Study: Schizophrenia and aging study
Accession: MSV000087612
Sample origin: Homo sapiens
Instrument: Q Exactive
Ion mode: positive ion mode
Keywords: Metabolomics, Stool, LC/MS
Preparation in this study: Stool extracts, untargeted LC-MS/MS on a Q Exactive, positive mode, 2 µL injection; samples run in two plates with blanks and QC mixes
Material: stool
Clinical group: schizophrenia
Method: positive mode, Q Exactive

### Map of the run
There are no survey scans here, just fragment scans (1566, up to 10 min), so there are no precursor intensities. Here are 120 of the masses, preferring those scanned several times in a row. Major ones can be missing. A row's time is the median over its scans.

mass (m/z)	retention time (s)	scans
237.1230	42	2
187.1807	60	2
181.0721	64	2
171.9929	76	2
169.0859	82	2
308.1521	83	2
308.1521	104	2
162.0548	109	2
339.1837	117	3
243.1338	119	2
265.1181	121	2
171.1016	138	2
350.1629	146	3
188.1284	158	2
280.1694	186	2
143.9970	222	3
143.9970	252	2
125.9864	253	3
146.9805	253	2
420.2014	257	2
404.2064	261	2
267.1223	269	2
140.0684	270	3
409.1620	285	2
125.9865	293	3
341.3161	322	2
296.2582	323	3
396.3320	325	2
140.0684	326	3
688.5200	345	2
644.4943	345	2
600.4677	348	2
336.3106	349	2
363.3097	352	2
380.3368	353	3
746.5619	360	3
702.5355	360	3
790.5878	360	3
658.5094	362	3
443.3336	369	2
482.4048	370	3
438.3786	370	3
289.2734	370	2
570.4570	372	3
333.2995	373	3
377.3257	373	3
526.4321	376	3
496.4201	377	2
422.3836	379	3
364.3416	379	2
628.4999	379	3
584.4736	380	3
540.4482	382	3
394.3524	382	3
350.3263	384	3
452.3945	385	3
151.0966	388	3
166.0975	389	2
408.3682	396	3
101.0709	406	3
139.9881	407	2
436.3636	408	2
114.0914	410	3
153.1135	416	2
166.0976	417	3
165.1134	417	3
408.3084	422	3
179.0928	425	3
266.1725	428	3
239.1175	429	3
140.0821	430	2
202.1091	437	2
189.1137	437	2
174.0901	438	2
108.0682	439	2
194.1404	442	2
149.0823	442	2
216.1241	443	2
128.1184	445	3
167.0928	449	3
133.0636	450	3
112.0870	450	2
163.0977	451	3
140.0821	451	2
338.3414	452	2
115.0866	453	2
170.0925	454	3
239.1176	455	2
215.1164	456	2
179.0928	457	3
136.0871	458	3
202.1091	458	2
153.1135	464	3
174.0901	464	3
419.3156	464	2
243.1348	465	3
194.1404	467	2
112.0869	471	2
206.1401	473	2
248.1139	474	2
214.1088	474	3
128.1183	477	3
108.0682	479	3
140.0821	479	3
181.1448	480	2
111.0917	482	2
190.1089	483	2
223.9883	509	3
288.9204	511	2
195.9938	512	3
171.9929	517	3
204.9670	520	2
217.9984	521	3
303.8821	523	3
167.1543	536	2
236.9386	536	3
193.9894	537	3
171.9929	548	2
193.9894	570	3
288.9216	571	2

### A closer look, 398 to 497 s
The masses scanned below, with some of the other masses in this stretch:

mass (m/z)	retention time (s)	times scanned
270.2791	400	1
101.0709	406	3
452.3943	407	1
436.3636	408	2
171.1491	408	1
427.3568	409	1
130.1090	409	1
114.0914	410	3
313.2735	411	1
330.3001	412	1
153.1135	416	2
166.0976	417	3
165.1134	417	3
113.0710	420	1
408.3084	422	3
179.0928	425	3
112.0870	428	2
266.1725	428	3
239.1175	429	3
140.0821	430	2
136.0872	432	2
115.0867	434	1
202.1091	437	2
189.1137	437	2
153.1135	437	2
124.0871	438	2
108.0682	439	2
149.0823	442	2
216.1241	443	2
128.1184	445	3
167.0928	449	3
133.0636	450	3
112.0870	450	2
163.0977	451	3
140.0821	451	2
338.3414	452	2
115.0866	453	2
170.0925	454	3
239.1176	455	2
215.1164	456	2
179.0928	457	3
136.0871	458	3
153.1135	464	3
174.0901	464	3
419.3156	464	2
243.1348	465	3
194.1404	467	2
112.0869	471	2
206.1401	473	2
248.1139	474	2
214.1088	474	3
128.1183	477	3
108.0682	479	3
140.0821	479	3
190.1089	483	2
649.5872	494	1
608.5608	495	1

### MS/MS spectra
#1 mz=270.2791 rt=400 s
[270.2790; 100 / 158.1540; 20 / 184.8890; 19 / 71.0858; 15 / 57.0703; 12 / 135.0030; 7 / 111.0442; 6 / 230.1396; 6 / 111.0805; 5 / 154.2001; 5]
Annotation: Likely formula C17H35NO ([M+H]+, ion C17H36NO+).
Assigned peaks: m/z 57.0703 C4H9+; m/z 71.0858 C5H11+ (loss of C12H25NO); m/z 111.0805 C7H11O+; m/z 158.1540 C9H20NO+ (loss of C8H16); m/z 270.2790 C17H36NO+ precursor
Chance of each structure for C17H35NO [M+H]+: N-octylnonanamide, CCCCCCCCNC(=O)CCCCCCCC, p=0.14; N,N-bis(2-ethylhexyl)formamide, CCCCC(CC)CN(C=O)CC(CC)CCCC, p=0.12; N,N-dioctylformamide, CCCCCCCCN(C=O)CCCCCCCC, p=0.04; 7-methyl-N-octyloctanamide, CCCCCCCCNC(=O)CCCCCC(C)C, p=0.04; other, p=0.66

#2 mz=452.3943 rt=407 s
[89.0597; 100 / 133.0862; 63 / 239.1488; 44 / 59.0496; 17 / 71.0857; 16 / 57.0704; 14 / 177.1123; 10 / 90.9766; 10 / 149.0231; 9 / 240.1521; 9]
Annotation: Likely formula C24H50O6 ([M+NH4]+, ion C24H54NO6+). Likely class: Organooxygen compounds.
Assigned peaks: m/z 57.0704 C4H9+; m/z 59.0496 C3H7O+; m/z 71.0857 C5H11+; m/z 239.1488 C10H23O6+

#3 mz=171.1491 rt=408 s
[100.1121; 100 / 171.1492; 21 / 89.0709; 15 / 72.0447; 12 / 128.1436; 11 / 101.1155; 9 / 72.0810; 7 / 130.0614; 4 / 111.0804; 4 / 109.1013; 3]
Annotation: Likely formula C9H18N2O ([M+H]+, ion C9H19N2O+).
Assigned peaks: m/z 72.0447 C3H6NO+ (loss of C6H13N); m/z 72.0810 C4H10N+ (loss of C5H9NO); m/z 89.0709 C3H9N2O+ (loss of C6H10); m/z 100.1121 C6H14N+ (loss of C3H5NO); m/z 128.1436 C8H18N+ (loss of HNCO); m/z 171.1492 C9H19N2O+ precursor
Chance of each structure for C9H18N2O [M+H]+: 3-amino-N-cyclohexylpropanamide, NCCC(=O)NC1CCCCC1, p=0.04; 1-Cyclohexyl-3-ethylurea, CCNC(=O)NC1CCCCC1, p=0.04; 2-amino-N-cyclohexylpropanamide, CC(N)C(=O)NC1CCCCC1, p=0.03; other, p=0.89

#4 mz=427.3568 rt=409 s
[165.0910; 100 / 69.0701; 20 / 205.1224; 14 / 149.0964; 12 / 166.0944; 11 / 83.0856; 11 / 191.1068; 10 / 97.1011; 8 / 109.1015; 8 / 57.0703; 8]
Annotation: Ion formula C29H47O2+; adduct and structure open. Likely class: Prenol lipids.
Assigned peaks: m/z 57.0703 C4H9+; m/z 69.0701 C5H9+; m/z 83.0856 C6H11+; m/z 97.1011 C7H13+; m/z 109.1015 C8H13+; m/z 149.0964 C10H13O+; m/z 165.0910 C10H13O2+; m/z 191.1068 C12H15O2+; m/z 205.1224 C13H17O2+

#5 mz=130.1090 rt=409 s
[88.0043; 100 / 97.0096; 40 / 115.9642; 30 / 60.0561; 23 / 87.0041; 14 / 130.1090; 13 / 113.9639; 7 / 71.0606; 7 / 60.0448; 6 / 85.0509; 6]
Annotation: Best ion formula, uncertain: C4H12N5+. Much of the strong signal is not assigned to this ion.

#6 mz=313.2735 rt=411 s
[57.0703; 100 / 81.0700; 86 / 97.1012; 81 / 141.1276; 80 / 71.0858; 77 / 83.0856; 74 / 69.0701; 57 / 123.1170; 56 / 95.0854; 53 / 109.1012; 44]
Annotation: Ion formula C19H37O3+; adduct and structure open. Likely class: Fatty Acyls.
Assigned peaks: m/z 57.0703 C4H9+; m/z 69.0701 C5H9+; m/z 71.0858 C5H11+; m/z 81.0700 C6H9+; m/z 83.0856 C6H11+; m/z 95.0854 C7H11+; m/z 97.1012 C7H13+; m/z 109.1012 C8H13+; m/z 123.1170 C9H15+ (loss of C10H22O3); m/z 141.1276 C9H17O+ (loss of C10H20O2)

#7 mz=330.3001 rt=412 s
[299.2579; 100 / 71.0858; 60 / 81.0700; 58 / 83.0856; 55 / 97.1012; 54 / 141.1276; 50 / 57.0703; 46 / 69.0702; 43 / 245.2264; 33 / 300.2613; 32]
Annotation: Ion formula C19H40NO3+; adduct and structure open.
Assigned peaks: m/z 57.0703 C4H9+; m/z 69.0702 C5H9+; m/z 71.0858 C5H11+; m/z 81.0700 C6H9+; m/z 83.0856 C6H11+; m/z 97.1012 C7H13+; m/z 141.1276 C9H17O+ (loss of C10H23NO2); m/z 245.2264 C18H29+; m/z 299.2579 C18H35O3+ (loss of CH5N)

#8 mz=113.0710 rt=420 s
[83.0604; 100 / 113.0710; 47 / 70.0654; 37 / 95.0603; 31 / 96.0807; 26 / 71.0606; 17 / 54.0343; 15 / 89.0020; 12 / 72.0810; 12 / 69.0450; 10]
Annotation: Likely formula C5H8N2O ([M+H]+, ion C5H9N2O+).
Assigned peaks: m/z 54.0343 C3H4N+ (loss of C2H5NO); m/z 69.0450 C3H5N2+ (loss of C2H4O); m/z 70.0654 C4H8N+ (loss of HNCO); m/z 71.0606 C3H7N2+ (loss of C2H2O); m/z 83.0604 C4H7N2+ (loss of CH2O); m/z 95.0603 C5H7N2+ (loss of H2O); m/z 113.0710 C5H9N2O+ precursor

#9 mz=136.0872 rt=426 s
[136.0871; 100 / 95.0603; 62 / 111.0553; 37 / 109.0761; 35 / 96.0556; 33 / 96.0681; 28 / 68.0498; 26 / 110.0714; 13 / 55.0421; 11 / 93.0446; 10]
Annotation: Ion formula C7H10N3+; adduct and structure open.
Assigned peaks: m/z 68.0498 C4H6N+ (loss of C3H4N2); m/z 93.0446 C5H5N2+ (loss of C2H5N); m/z 95.0603 C5H7N2+ (loss of C2H3N); m/z 96.0556 C4H6N3+ (loss of C3H4); m/z 109.0761 C6H9N2+ (loss of HCN); m/z 110.0714 C5H8N3+ (loss of C2H2); m/z 136.0871 C7H10N3+ precursor

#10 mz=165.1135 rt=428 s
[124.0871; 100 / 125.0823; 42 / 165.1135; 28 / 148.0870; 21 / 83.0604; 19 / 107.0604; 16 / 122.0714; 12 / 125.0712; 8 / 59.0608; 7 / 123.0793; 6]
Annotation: Ion formula C8H13N4+; adduct and structure open.
Assigned peaks: m/z 59.0608 C2H7N2+ (loss of C6H6N2); m/z 83.0604 C4H7N2+ (loss of C4H6N2); m/z 107.0604 C6H7N2+ (loss of C2H6N2); m/z 122.0714 C6H8N3+ (loss of C2H5N); m/z 124.0871 C6H10N3+ (loss of C2H3N); m/z 125.0823 C5H9N4+ (loss of C3H4); m/z 148.0870 C8H10N3+ (loss of NH3); m/z 165.1135 C8H13N4+ precursor

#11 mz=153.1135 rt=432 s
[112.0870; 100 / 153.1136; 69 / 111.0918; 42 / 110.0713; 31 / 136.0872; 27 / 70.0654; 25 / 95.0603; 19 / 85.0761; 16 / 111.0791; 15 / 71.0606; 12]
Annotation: Ion formula C7H13N4+; adduct and structure open.
Assigned peaks: m/z 70.0654 C4H8N+ (loss of C3H5N3); m/z 71.0606 C3H7N2+ (loss of C4H6N2); m/z 85.0761 C4H9N2+ (loss of C3H4N2); m/z 95.0603 C5H7N2+ (loss of C2H6N2); m/z 110.0713 C5H8N3+ (loss of C2H5N); m/z 111.0918 C6H11N2+ (loss of CH2N2); m/z 112.0870 C5H10N3+ (loss of C2H3N); m/z 136.0872 C7H10N3+ (loss of NH3); m/z 153.1136 C7H13N4+ precursor

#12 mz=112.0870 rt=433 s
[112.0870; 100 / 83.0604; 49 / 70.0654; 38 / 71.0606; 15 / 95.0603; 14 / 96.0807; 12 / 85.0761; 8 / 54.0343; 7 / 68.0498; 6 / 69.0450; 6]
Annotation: Ion formula C5H10N3+; adduct and structure open.
Assigned peaks: m/z 54.0343 C3H4N+ (loss of C2H6N2); m/z 68.0498 C4H6N+ (loss of CH4N2); m/z 69.0450 C3H5N2+ (loss of C2H5N); m/z 70.0654 C4H8N+ (loss of CH2N2); m/z 71.0606 C3H7N2+ (loss of C2H3N); m/z 83.0604 C4H7N2+ (loss of CH3N); m/z 85.0761 C4H9N2+ (loss of HCN); m/z 95.0603 C5H7N2+ (loss of NH3); m/z 112.0870 C5H10N3+ precursor

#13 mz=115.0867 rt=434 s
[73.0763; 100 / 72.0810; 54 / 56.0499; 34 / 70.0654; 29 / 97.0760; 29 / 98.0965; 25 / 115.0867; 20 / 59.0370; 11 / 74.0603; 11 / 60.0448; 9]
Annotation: Likely formula C5H10N2O ([M+H]+, ion C5H11N2O+).
Assigned peaks: m/z 56.0499 C3H6N+ (loss of C2H5NO); m/z 60.0448 C2H6NO+ (loss of C3H5N); m/z 70.0654 C4H8N+ (loss of CH3NO); m/z 72.0810 C4H10N+ (loss of HNCO); m/z 73.0763 C3H9N2+ (loss of C2H2O); m/z 74.0603 C3H8NO+ (loss of C2H3N); m/z 97.0760 C5H9N2+ (loss of H2O); m/z 115.0867 C5H11N2O+ precursor

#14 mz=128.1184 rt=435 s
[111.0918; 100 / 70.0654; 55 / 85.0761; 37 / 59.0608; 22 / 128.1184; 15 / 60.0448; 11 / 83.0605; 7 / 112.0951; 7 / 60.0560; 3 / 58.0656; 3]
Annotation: Ion formula C6H14N3+; adduct and structure open.
Assigned peaks: m/z 59.0608 C2H7N2+ (loss of C4H7N); m/z 70.0654 C4H8N+ (loss of C2H6N2); m/z 83.0605 C4H7N2+ (loss of C2H7N); m/z 85.0761 C4H9N2+ (loss of C2H5N); m/z 111.0918 C6H11N2+ (loss of NH3); m/z 128.1184 C6H14N3+ precursor
Chance of each structure for C6H13N3 [M+H]+: 2-(2-methyl-4,5-dihydroimidazol-1-yl)ethanamine, CC1=NCCN1CCN, p=0.10; other, p=0.90

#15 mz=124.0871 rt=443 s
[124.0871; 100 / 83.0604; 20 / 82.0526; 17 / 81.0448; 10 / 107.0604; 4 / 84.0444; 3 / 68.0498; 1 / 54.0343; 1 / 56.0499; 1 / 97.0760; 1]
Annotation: Ion formula C6H10N3+; adduct and structure open.
Assigned peaks: m/z 54.0343 C3H4N+ (loss of C3H6N2); m/z 56.0499 C3H6N+ (loss of C3H4N2); m/z 68.0498 C4H6N+ (loss of C2H4N2); m/z 81.0448 C4H5N2+ (loss of C2H5N); m/z 83.0604 C4H7N2+ (loss of C2H3N); m/z 97.0760 C5H9N2+ (loss of HCN); m/z 107.0604 C6H7N2+ (loss of NH3); m/z 124.0871 C6H10N3+ precursor

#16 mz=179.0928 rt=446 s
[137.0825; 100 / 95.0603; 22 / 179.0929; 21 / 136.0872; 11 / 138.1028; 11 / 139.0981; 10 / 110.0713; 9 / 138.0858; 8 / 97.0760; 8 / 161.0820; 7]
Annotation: Ion formula C8H11N4O+; adduct and structure open.
Assigned peaks: m/z 95.0603 C5H7N2+ (loss of C3H4N2O); m/z 97.0760 C5H9N2+ (loss of C3H2N2O); m/z 110.0713 C5H8N3+ (loss of C3H3NO); m/z 136.0872 C7H10N3+ (loss of HNCO); m/z 137.0825 C6H9N4+ (loss of C2H2O); m/z 161.0820 C8H9N4+ (loss of H2O); m/z 179.0929 C8H11N4O+ precursor

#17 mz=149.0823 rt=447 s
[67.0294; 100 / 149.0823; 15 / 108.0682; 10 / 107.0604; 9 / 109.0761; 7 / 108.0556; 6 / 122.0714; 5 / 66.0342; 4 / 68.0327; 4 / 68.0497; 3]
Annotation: Ion formula C7H9N4+; adduct and structure open.
Assigned peaks: m/z 67.0294 C3H3N2+ (loss of C4H6N2); m/z 107.0604 C6H7N2+ (loss of CH2N2); m/z 108.0556 C5H6N3+ (loss of C2H3N); m/z 109.0761 C6H9N2+ (loss of CN2); m/z 122.0714 C6H8N3+ (loss of HCN); m/z 149.0823 C7H9N4+ precursor

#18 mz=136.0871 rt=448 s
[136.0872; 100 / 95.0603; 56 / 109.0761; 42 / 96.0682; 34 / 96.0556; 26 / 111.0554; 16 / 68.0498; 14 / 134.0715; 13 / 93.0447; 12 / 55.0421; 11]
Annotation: Ion formula C7H10N3+; adduct and structure open.
Assigned peaks: m/z 68.0498 C4H6N+ (loss of C3H4N2); m/z 93.0447 C5H5N2+ (loss of C2H5N); m/z 95.0603 C5H7N2+ (loss of C2H3N); m/z 96.0556 C4H6N3+ (loss of C3H4); m/z 109.0761 C6H9N2+ (loss of HCN); m/z 136.0872 C7H10N3+ precursor

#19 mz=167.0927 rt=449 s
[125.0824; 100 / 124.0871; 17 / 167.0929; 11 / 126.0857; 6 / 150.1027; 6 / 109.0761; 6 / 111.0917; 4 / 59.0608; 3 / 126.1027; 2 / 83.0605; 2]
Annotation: Likely formula C7H10N4O ([M+H]+, ion C7H11N4O+). Likely class: Organonitrogen compounds.
Assigned peaks: m/z 109.0761 C6H9N2+ (loss of CH2N2O); m/z 111.0917 C6H11N2+ (loss of CN2O); m/z 124.0871 C6H10N3+ (loss of HNCO); m/z 125.0824 C5H9N4+ (loss of C2H2O); m/z 167.0929 C7H11N4O+ precursor
Chance of each structure for C7H10N4O [M+H]+: CC(=O)Nc1nc(C)nc(C)n1 (in silico), p=0.06; CC(=O)Nc1nnc(C)c(C)n1 (in silico), p=0.05; N-[6-(methylamino)pyrimidin-4-yl]acetamide, CNc1cc(NC(C)=O)ncn1, p=0.04; other, p=0.85

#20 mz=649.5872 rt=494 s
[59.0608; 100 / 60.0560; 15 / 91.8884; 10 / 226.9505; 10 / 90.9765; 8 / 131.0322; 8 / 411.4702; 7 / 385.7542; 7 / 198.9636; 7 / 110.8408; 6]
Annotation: Ion formula C40H77N2O4+; adduct and structure open. Another ion of the same compound would help confirm this.
Assigned peaks: m/z 59.0608 C2H7N2+

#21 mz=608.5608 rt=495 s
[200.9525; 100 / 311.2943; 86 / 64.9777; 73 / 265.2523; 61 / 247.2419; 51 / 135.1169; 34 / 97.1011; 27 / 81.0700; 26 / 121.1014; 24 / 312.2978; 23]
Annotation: Likely formula C38H70O4 ([M+NH4]+, ion C38H74NO4+).
Assigned peaks: m/z 81.0700 C6H9+; m/z 97.1011 C7H13+; m/z 121.1014 C9H13+; m/z 135.1169 C10H15+; m/z 247.2419 C18H31+; m/z 265.2523 C18H33O+; m/z 311.2943 C20H39O2+
Chance of each structure for C38H70O4 [M+NH4]+: Polyoxyethylene dioleate, CCCCCCCCC=CCCCCCCCC(=O)OCCOC(=O)CCCCCCCC=CCCCCCCCC, p=0.21; 1-[(Z)-octadec-9-enoyl]oxyethyl (Z)-octadec-9-enoate, CCCCCCCCC=CCCCCCCCC(=O)OC(C)OC(=O)CCCCCCCC=CCCCCCCCC, p=0.17; other, p=0.62

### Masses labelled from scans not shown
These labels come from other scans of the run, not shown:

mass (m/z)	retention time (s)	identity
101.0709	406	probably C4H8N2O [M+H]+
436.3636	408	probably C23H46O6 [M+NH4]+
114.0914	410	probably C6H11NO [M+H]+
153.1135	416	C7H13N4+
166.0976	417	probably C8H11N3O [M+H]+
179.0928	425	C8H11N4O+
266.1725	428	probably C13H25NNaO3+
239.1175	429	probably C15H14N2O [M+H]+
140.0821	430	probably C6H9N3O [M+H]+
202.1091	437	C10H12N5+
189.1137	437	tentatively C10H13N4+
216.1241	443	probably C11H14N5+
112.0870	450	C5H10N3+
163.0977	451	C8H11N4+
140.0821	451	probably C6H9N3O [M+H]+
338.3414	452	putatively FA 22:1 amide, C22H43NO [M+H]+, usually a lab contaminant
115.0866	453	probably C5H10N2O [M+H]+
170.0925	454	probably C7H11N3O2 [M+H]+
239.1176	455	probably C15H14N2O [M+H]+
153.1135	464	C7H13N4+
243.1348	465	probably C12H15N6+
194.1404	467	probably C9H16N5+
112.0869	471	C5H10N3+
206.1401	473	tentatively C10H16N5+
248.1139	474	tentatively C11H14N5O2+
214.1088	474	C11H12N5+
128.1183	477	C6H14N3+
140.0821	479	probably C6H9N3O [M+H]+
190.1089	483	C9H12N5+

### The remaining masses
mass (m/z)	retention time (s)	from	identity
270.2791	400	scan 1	probably C17H35NO [M+H]+
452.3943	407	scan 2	probably C24H50O6 [M+NH4]+, in a PEG-type series, so probably a contaminant
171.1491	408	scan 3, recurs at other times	probably C9H18N2O [M+H]+ (perhaps background, or a peak's tail)
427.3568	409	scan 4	C29H47O2+
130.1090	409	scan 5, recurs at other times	tentatively C4H12N5+ (the spectrum may be mixed) (perhaps background, or a peak's tail)
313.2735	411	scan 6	C19H37O3+
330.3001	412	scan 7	C19H40NO3+
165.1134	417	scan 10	C8H13N4+
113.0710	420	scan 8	probably C5H8N2O [M+H]+
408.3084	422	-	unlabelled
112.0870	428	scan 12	C5H10N3+
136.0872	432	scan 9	C7H10N3+
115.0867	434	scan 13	probably C5H10N2O [M+H]+
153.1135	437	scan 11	C7H13N4+
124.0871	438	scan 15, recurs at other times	C6H10N3+ (perhaps background, or a peak's tail)
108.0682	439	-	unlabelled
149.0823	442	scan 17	C7H9N4+
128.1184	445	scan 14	C6H14N3+
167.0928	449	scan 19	probably C7H10N4O [M+H]+
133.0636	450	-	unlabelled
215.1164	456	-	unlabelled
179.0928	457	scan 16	C8H11N4O+
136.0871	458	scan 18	C7H10N3+
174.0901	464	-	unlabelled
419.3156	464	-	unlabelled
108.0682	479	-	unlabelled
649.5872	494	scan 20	probably C40H77N2O4+
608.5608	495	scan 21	probably C38H70O4 [M+NH4]+